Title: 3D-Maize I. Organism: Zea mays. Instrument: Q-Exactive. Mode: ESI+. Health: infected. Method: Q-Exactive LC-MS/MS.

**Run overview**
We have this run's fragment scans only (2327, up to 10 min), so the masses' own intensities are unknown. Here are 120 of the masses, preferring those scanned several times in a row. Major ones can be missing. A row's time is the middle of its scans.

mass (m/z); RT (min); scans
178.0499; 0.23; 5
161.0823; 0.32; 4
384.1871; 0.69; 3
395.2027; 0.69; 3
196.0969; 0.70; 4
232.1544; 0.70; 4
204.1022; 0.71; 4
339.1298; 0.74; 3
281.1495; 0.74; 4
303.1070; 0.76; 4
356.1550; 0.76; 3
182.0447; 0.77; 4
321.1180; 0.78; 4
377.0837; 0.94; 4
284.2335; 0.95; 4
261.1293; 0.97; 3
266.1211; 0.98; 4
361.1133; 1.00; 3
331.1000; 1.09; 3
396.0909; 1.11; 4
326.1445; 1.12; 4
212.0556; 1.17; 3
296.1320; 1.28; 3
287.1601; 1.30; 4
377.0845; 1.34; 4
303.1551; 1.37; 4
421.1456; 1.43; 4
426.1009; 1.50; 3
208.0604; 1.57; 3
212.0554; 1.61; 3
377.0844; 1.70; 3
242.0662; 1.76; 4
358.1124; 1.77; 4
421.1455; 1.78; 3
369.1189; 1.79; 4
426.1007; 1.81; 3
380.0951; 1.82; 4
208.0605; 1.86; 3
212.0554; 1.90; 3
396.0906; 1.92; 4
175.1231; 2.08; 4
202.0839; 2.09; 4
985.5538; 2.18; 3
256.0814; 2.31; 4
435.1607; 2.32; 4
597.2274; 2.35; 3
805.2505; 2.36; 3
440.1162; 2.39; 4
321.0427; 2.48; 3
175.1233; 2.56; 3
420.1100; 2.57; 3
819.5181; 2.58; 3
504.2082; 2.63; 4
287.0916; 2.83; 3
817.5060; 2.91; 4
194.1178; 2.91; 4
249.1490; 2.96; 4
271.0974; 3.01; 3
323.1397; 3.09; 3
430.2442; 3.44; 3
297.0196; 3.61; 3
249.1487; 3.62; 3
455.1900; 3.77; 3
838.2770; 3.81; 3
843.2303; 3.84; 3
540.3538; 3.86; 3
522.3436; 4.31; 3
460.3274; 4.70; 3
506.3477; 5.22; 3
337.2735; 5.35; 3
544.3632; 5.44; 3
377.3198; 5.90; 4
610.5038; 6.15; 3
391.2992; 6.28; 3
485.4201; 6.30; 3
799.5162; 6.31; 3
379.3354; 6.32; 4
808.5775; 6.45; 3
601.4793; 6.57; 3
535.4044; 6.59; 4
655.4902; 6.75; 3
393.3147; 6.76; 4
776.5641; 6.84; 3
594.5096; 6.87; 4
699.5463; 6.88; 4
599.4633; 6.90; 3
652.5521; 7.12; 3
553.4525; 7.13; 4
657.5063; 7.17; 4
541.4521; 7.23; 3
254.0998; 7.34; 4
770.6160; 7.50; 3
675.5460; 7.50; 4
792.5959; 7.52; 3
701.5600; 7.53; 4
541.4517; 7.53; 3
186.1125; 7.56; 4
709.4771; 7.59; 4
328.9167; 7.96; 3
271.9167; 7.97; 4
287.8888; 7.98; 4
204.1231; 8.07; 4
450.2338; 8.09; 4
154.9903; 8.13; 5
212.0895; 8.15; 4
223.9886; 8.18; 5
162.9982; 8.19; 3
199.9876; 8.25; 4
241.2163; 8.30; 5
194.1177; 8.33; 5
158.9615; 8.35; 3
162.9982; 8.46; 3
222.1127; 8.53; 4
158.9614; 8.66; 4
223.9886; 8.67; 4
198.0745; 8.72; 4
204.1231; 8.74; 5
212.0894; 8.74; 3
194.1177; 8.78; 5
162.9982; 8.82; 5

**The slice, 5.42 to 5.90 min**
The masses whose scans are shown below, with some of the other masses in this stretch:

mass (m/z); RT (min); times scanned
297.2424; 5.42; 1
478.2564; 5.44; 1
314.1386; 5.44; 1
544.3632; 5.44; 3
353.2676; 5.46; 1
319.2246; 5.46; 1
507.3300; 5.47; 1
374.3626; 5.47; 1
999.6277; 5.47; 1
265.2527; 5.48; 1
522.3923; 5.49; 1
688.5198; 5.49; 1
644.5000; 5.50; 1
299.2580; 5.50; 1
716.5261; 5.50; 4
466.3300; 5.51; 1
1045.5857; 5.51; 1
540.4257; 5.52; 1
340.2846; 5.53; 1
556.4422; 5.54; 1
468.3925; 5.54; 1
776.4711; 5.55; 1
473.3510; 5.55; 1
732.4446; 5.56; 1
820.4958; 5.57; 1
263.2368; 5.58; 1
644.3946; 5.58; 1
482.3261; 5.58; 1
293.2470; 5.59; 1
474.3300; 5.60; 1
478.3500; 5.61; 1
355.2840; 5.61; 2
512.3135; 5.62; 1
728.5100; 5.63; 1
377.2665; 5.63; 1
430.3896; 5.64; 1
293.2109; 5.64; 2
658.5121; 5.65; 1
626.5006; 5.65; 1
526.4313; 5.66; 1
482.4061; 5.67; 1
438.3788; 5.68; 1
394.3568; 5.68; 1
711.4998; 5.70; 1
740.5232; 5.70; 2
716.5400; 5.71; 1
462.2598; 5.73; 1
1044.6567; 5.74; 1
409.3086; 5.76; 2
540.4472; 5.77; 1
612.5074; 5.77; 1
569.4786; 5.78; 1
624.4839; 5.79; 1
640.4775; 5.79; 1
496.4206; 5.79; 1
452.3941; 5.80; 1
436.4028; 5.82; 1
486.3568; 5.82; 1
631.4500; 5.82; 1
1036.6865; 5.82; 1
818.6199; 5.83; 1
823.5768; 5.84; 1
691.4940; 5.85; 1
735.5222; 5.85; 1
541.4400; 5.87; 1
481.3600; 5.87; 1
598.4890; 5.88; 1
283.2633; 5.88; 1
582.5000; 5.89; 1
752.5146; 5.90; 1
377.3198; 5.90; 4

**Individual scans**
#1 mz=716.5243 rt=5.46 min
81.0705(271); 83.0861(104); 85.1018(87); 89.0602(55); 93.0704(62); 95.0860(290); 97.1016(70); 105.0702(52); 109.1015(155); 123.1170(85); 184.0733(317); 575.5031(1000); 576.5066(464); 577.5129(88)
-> Composition C39H75NO8P+; not identified further. Likely class: Glycerophospholipids.
Peak formulas, by exact mass:
575.5031: C37H67O4+
184.0733: C5H15NO4P+
123.1170: C9H15+
109.1015: C8H13+
105.0702: C8H9+
97.1016: C7H13+
95.0860: C7H11+
93.0704: C7H9+
85.1018: C6H13+
83.0861: C6H11+
81.0705: C6H9+

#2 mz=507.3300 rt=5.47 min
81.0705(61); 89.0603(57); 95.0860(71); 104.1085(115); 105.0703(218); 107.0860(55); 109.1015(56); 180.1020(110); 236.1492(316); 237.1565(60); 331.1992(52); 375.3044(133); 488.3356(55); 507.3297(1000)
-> Likely formula C27H48O7 ([M+Na]+, ion C27H48NaO7+). This ion alone may not settle the call.
Peak formulas, by exact mass:
507.3297: precursor
109.1015: C8H13+
107.0860: C8H11+
105.0703: C8H9+
95.0860: C7H11+
81.0705: C6H9+

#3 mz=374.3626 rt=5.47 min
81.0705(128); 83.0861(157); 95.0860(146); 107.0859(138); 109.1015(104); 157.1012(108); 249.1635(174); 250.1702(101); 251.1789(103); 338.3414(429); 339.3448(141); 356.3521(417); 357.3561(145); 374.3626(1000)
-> Composition C22H48NO3+; not identified further.
Possible structures for C22H44O3 [M+NH4]+ (probability):
3-hydroxydocosanoic acid, CCCCCCCCCCCCCCCCCCCC(O)CC(=O)O 11%
not listed 89%
Peak formulas, by exact mass:
374.3626: precursor
356.3521: C22H46NO2+ loss of H2O
338.3414: C22H44NO+ loss of 2 H2O
109.1015: C8H13+
107.0859: C8H11+
95.0860: C7H11+
83.0861: C6H11+
81.0705: C6H9+

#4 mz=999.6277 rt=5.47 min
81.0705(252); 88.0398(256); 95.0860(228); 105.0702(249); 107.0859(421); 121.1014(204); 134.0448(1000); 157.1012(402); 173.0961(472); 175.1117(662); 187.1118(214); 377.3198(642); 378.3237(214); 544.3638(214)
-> Low-mass fragments fit 157.1012 C12H13+, 121.1014 C9H13+, 107.0859 C8H11+, 105.0702 C8H9+, 95.0860 C7H11+, 88.0398 C3H6NO2+, 81.0705 C6H9+.

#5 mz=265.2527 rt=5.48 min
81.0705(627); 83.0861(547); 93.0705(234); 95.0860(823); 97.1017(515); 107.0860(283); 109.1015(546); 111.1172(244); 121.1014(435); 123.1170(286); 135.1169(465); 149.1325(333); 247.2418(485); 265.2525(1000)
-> Composition C18H33O+; not identified further.
Peak formulas, by exact mass:
265.2525: precursor
247.2418: C18H31+ loss of H2O
149.1325: C11H17+
135.1169: C10H15+
123.1170: C9H15+
121.1014: C9H13+
111.1172: C8H15+
109.1015: C8H13+
107.0860: C8H11+
97.1017: C7H13+
95.0860: C7H11+
93.0705: C7H9+
83.0861: C6H11+
81.0705: C6H9+

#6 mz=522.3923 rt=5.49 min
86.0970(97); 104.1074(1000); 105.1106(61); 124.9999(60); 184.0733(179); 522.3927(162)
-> Lipid LPC O-19:1 (C27H56NO6P, [M+H]+); chains and positions are not fixed.
Peak formulas, by exact mass:
522.3927: precursor
184.0733: C5H15NO4P+
124.9999: C2H6O4P+
104.1074: C5H14NO+
86.0970: C5H12N+

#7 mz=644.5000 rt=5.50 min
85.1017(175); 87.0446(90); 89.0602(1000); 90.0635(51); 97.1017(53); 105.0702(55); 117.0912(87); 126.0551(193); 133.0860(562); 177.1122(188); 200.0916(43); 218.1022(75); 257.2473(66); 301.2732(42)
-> Low-mass fragments fit 133.0860 C6H13O3+, 126.0551 C6H8NO2+, 117.0912 C6H13O2+, 105.0702 C8H9+, 97.1017 C7H13+, 89.0602 C4H9O2+, 87.0446 C4H7O2+, 85.1017 C6H13+.

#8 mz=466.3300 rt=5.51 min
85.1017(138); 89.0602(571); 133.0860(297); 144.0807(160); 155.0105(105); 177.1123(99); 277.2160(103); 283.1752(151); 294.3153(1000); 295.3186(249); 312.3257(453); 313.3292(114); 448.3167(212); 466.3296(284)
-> Tentatively the lipid LPE O-18:1 (C23H48NO6P, [M+H]+).
Peak formulas, by exact mass:
466.3296: precursor
312.3257: C20H42NO+
294.3153: C20H40N+
155.0105: C3H8O5P+
144.0807: C10H10N+
85.1017: C6H13+

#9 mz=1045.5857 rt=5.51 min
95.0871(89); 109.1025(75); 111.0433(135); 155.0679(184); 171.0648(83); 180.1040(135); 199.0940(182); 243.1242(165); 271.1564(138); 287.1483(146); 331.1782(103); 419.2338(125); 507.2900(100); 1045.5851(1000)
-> Not annotated.

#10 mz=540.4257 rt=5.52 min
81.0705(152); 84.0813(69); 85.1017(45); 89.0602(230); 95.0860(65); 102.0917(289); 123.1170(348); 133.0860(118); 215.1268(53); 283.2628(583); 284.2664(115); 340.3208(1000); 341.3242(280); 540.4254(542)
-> Likely formula C31H57NO6 ([M+H]+, ion C31H58NO6+). Likely class: Fatty Acyls.
Possible structures for C31H57NO6 [M+H]+ (probability):
CCCCCCCCCCCCCCCC(=O)OCCN1C(C)(C)CC(OC(=O)CCC(=O)O)CC1(C)C (in silico) 23%
not listed 77%
Peak formulas, by exact mass:
540.4254: precursor
340.3208: C21H42NO2+
283.2628: C18H35O2+
123.1170: C9H15+
102.0917: C5H12NO+
95.0860: C7H11+
85.1017: C6H13+
84.0813: C5H10N+
81.0705: C6H9+

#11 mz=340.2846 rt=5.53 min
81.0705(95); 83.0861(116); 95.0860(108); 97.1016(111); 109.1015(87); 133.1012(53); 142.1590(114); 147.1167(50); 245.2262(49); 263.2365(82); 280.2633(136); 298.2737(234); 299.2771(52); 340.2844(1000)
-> Composition C20H38NO3+; not identified further.
Peak formulas, by exact mass:
340.2844: precursor
298.2737: C18H36NO2+ loss of C2H2O
280.2633: C18H34NO+ loss of C2H4O2
263.2365: C18H31O+ loss of C2H7NO2
245.2262: C18H29+
147.1167: C11H15+
142.1590: C9H20N+
133.1012: C10H13+
109.1015: C8H13+
97.1016: C7H13+
95.0860: C7H11+
83.0861: C6H11+
81.0705: C6H9+

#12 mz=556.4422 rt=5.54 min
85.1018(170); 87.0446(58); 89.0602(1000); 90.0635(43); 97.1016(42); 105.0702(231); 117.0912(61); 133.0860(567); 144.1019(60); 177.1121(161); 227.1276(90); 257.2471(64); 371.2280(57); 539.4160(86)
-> Composition C28H62NO9+; not identified further. Likely class: Organooxygen compounds.
Peak formulas, by exact mass:
539.4160: C28H59O9+ loss of NH3
371.2280: C16H35O9+
257.2471: C16H33O2+
227.1276: C12H19O4+
177.1121: C8H17O4+
133.0860: C6H13O3+
117.0912: C6H13O2+
105.0702: C8H9+
97.1016: C7H13+
89.0602: C4H9O2+
87.0446: C4H7O2+
85.1018: C6H13+

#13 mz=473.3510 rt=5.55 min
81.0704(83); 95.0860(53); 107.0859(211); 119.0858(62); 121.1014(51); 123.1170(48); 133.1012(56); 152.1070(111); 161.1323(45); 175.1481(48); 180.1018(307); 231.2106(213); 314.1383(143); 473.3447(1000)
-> Low-mass fragments fit 161.1323 C12H17+, 133.1012 C10H13+, 123.1170 C9H15+, 121.1014 C9H13+, 119.0858 C9H11+, 107.0859 C8H11+, 95.0860 C7H11+, 81.0704 C6H9+.

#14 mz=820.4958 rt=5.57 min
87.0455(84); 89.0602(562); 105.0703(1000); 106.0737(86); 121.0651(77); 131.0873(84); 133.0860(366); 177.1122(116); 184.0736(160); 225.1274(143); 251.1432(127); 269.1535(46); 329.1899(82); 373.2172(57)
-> Low-mass fragments fit 133.0860 C6H13O3+, 121.0651 C8H9O+, 105.0703 C8H9+, 89.0602 C4H9O2+.

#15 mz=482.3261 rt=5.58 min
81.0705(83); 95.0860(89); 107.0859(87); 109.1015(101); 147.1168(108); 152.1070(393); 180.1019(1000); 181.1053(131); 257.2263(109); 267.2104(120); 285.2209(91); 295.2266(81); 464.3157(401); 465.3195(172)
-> Candidate ion formulas, none certain: C30H44NO4+ 0.76; C23H49NO7P+ 0.22. If C30H44NO4+: peaks explained: 464.3157 C30H42NO3+, 295.2266 C18H31O3+, 285.2209 C20H29O+, 267.2104 C20H27+, 257.2263 C19H29+, 180.1019 C10H14NO2+, 152.1070 C9H14NO+, 147.1168 C11H15+, 109.1015 C8H13+, 107.0859 C8H11+, 95.0860 C7H11+, 81.0705 C6H9+. Losses from the precursor: H2O to 464.3157.

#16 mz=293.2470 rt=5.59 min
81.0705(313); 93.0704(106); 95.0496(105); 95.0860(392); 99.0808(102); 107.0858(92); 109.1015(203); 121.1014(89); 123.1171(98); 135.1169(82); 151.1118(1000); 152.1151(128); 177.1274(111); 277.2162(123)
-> Composition C19H33O2+; not identified further.
Peak formulas, by exact mass:
277.2162: C18H29O2+ loss of CH4
177.1274: C12H17O+
151.1118: C10H15O+
135.1169: C10H15+
123.1171: C9H15+
121.1014: C9H13+
109.1015: C8H13+
107.0858: C8H11+
99.0808: C6H11O+
95.0860: C7H11+
95.0496: C6H7O+
93.0704: C7H9+
81.0705: C6H9+

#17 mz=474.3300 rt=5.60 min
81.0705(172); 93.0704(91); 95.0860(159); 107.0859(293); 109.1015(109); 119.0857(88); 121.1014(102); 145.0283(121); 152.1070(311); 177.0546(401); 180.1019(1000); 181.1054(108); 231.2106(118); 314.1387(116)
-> Low-mass fragments fit 121.1014 C9H13+, 119.0857 C9H11+, 109.1015 C8H13+, 107.0859 C8H11+, 95.0860 C7H11+, 93.0704 C7H9+, 81.0705 C6H9+.

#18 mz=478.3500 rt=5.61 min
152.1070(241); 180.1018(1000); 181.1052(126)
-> Candidate ion formulas, none certain: C26H49NNaO5+ 0.09.

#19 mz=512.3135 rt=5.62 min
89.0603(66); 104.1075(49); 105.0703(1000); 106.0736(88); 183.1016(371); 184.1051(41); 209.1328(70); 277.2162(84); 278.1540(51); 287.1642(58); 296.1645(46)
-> Ion formula probably C34H42NO3+.
Peak formulas, by exact mass:
296.1645: C19H22NO2+
287.1642: C18H23O3+
278.1540: C19H20NO+
277.2162: C18H29O2+
209.1328: C16H17+
183.1016: C10H15O3+
105.0703: C8H9+

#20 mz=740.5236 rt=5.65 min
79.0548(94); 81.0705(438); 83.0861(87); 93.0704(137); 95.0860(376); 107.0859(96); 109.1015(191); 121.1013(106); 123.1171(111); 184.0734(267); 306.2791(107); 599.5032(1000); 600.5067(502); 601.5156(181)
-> Composition C41H75NO8P+; not identified further. Likely class: Glycerophospholipids.
Peak formulas, by exact mass:
599.5032: C39H67O4+
306.2791: C20H36NO+
184.0734: C5H15NO4P+
123.1171: C9H15+
121.1013: C9H13+
109.1015: C8H13+
107.0859: C8H11+
95.0860: C7H11+
93.0704: C7H9+
83.0861: C6H11+
81.0705: C6H9+
79.0548: C6H7+

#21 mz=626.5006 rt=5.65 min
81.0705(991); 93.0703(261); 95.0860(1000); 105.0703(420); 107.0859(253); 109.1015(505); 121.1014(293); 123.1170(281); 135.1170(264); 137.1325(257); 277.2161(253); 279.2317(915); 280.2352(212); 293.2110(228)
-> Likely formula C36H64O7 ([M+NH4]+, ion C36H68NO7+). Likely class: Fatty Acyls.
Peak formulas, by exact mass:
293.2110: C18H29O3+
279.2317: C18H31O2+
277.2161: C18H29O2+
137.1325: C10H17+
135.1170: C10H15+
123.1170: C9H15+
121.1014: C9H13+
109.1015: C8H13+
107.0859: C8H11+
105.0703: C8H9+
95.0860: C7H11+
93.0703: C7H9+
81.0705: C6H9+

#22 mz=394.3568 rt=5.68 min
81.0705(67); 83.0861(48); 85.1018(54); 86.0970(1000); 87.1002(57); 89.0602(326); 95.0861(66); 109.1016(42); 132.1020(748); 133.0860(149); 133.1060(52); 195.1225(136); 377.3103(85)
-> Low-mass fragments fit 133.0860 C6H13O3+, 132.1020 C6H14NO2+, 95.0861 C7H11+, 89.0602 C4H9O2+, 86.0970 C5H12N+, 85.1018 C6H13+, 81.0705 C6H9+.

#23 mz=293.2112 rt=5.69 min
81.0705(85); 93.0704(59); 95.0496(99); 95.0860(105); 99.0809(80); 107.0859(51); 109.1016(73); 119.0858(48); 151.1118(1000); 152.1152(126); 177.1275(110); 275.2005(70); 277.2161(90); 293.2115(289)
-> Composition C18H29O3+; not identified further.
Peak formulas, by exact mass:
293.2115: precursor
275.2005: C18H27O2+ loss of H2O
177.1275: C12H17O+
151.1118: C10H15O+
119.0858: C9H11+
109.1016: C8H13+
107.0859: C8H11+
99.0809: C6H11O+
95.0860: C7H11+
95.0496: C6H7O+
93.0704: C7H9+
81.0705: C6H9+

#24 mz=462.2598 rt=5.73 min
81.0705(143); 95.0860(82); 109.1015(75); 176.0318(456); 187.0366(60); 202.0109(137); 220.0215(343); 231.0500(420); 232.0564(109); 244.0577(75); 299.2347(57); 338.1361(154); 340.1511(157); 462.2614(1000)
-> Candidate ion formulas, none certain: C20H42NNaO7P+ 0.59. If right, neutral C20H42NO7P, [M+Na]+. If C20H42NNaO7P+: peaks explained: 340.1511 C11H28NNaO7P+, 109.1015 C8H13+, 95.0860 C7H11+, 81.0705 C6H9+.

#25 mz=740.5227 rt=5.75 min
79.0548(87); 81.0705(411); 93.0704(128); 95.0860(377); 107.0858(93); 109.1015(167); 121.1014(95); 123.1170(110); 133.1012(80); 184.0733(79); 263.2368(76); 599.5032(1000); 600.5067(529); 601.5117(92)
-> Composition C41H75NO8P+; not identified further.
Peak formulas, by exact mass:
599.5032: C39H67O4+
263.2368: C18H31O+
184.0733: C5H15NO4P+
133.1012: C10H13+
123.1170: C9H15+
121.1014: C9H13+
109.1015: C8H13+
107.0858: C8H11+
95.0860: C7H11+
93.0704: C7H9+
81.0705: C6H9+
79.0548: C6H7+

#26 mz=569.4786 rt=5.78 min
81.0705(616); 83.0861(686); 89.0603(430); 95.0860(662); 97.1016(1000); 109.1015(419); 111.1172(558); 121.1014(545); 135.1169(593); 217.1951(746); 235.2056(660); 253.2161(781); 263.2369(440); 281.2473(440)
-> Likely formula C34H64O6 ([M+H]+, ion C34H65O6+).
Peak formulas, by exact mass:
281.2473: C18H33O2+
263.2369: C18H31O+
253.2161: C16H29O2+
235.2056: C16H27O+
217.1951: C16H25+
135.1169: C10H15+
121.1014: C9H13+
111.1172: C8H15+
109.1015: C8H13+
97.1016: C7H13+
95.0860: C7H11+
83.0861: C6H11+
81.0705: C6H9+

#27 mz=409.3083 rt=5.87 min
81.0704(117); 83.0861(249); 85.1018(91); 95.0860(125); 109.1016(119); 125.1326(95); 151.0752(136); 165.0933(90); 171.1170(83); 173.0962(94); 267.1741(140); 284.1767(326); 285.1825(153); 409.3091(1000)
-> Low-mass fragments fit 171.1170 C13H15+, 125.1326 C9H17+, 109.1016 C8H13+, 95.0860 C7H11+, 85.1018 C6H13+, 83.0861 C6H11+, 81.0704 C6H9+.

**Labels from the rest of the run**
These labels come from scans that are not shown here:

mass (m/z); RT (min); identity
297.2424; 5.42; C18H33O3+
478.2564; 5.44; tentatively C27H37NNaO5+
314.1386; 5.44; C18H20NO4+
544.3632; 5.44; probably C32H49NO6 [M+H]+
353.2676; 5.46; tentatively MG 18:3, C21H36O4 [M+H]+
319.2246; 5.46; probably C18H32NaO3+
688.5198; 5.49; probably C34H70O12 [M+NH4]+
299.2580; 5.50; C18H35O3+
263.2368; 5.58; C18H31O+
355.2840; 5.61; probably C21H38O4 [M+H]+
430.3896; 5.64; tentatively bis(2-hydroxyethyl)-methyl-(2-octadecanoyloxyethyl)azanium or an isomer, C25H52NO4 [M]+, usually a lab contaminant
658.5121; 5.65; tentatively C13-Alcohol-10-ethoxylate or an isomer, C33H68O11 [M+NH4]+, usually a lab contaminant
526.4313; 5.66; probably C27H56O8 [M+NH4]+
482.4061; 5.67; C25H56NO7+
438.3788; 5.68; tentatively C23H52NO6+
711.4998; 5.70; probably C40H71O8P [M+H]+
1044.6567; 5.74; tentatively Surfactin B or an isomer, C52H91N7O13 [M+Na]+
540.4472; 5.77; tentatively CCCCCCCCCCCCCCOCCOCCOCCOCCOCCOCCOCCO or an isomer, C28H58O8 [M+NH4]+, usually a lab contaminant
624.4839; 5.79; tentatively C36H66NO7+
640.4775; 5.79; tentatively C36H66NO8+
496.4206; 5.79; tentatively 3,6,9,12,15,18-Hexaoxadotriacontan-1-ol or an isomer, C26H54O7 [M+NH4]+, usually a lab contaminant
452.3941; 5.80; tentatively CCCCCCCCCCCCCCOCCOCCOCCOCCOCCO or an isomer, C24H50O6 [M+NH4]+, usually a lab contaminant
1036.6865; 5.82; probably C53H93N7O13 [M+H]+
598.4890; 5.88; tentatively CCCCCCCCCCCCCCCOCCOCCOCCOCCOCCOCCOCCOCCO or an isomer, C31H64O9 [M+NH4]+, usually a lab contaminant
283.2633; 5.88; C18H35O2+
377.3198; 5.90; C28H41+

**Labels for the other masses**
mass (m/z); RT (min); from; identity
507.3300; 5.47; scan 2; probably C27H48O7 [M+Na]+
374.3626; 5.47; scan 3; C22H48NO3+
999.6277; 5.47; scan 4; unlabelled
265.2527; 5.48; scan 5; C18H33O+
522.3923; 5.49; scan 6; LPC O-19:1, C27H56NO6P [M+H]+
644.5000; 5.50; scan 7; unlabelled
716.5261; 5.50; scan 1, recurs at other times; C39H75NO8P+ (perhaps background, or a peak's tail)
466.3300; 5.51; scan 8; tentatively LPE O-18:1, C23H48NO6P [M+H]+
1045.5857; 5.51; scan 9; unlabelled
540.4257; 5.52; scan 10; probably C31H57NO6 [M+H]+
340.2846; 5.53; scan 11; C20H38NO3+
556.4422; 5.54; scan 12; C28H62NO9+
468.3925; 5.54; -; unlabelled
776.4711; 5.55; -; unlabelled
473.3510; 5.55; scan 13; unlabelled
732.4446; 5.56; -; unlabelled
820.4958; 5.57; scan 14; unlabelled
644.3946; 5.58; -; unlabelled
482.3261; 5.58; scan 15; unlabelled
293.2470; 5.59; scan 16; C19H33O2+
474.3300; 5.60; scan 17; unlabelled
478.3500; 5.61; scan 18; unlabelled
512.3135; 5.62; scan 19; tentatively C34H42NO3+
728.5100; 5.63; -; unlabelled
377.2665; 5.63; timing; probably [M+Na]+ of the molecule that gives 355.2840 (C21H38O4)
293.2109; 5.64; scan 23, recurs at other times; C18H29O3+ (perhaps background, or a peak's tail)
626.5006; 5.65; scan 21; probably C36H64O7 [M+NH4]+
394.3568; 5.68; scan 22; unlabelled
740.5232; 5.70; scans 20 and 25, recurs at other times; C41H75NO8P+ (perhaps background, or a peak's tail)
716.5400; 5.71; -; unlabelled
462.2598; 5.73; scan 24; unlabelled
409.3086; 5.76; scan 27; unlabelled
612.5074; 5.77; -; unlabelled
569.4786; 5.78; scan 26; probably C34H64O6 [M+H]+
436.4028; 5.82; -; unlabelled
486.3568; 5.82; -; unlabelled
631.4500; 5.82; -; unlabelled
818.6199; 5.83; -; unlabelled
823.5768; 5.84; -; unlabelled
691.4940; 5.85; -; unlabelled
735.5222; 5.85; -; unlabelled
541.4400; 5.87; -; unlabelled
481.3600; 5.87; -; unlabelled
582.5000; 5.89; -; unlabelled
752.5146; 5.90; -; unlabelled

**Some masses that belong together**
- At 5.61 min, 2 masses probably come from one molecule, C21H38O4: 355.2840 [M+H]+ and 377.2665 [M+Na]+.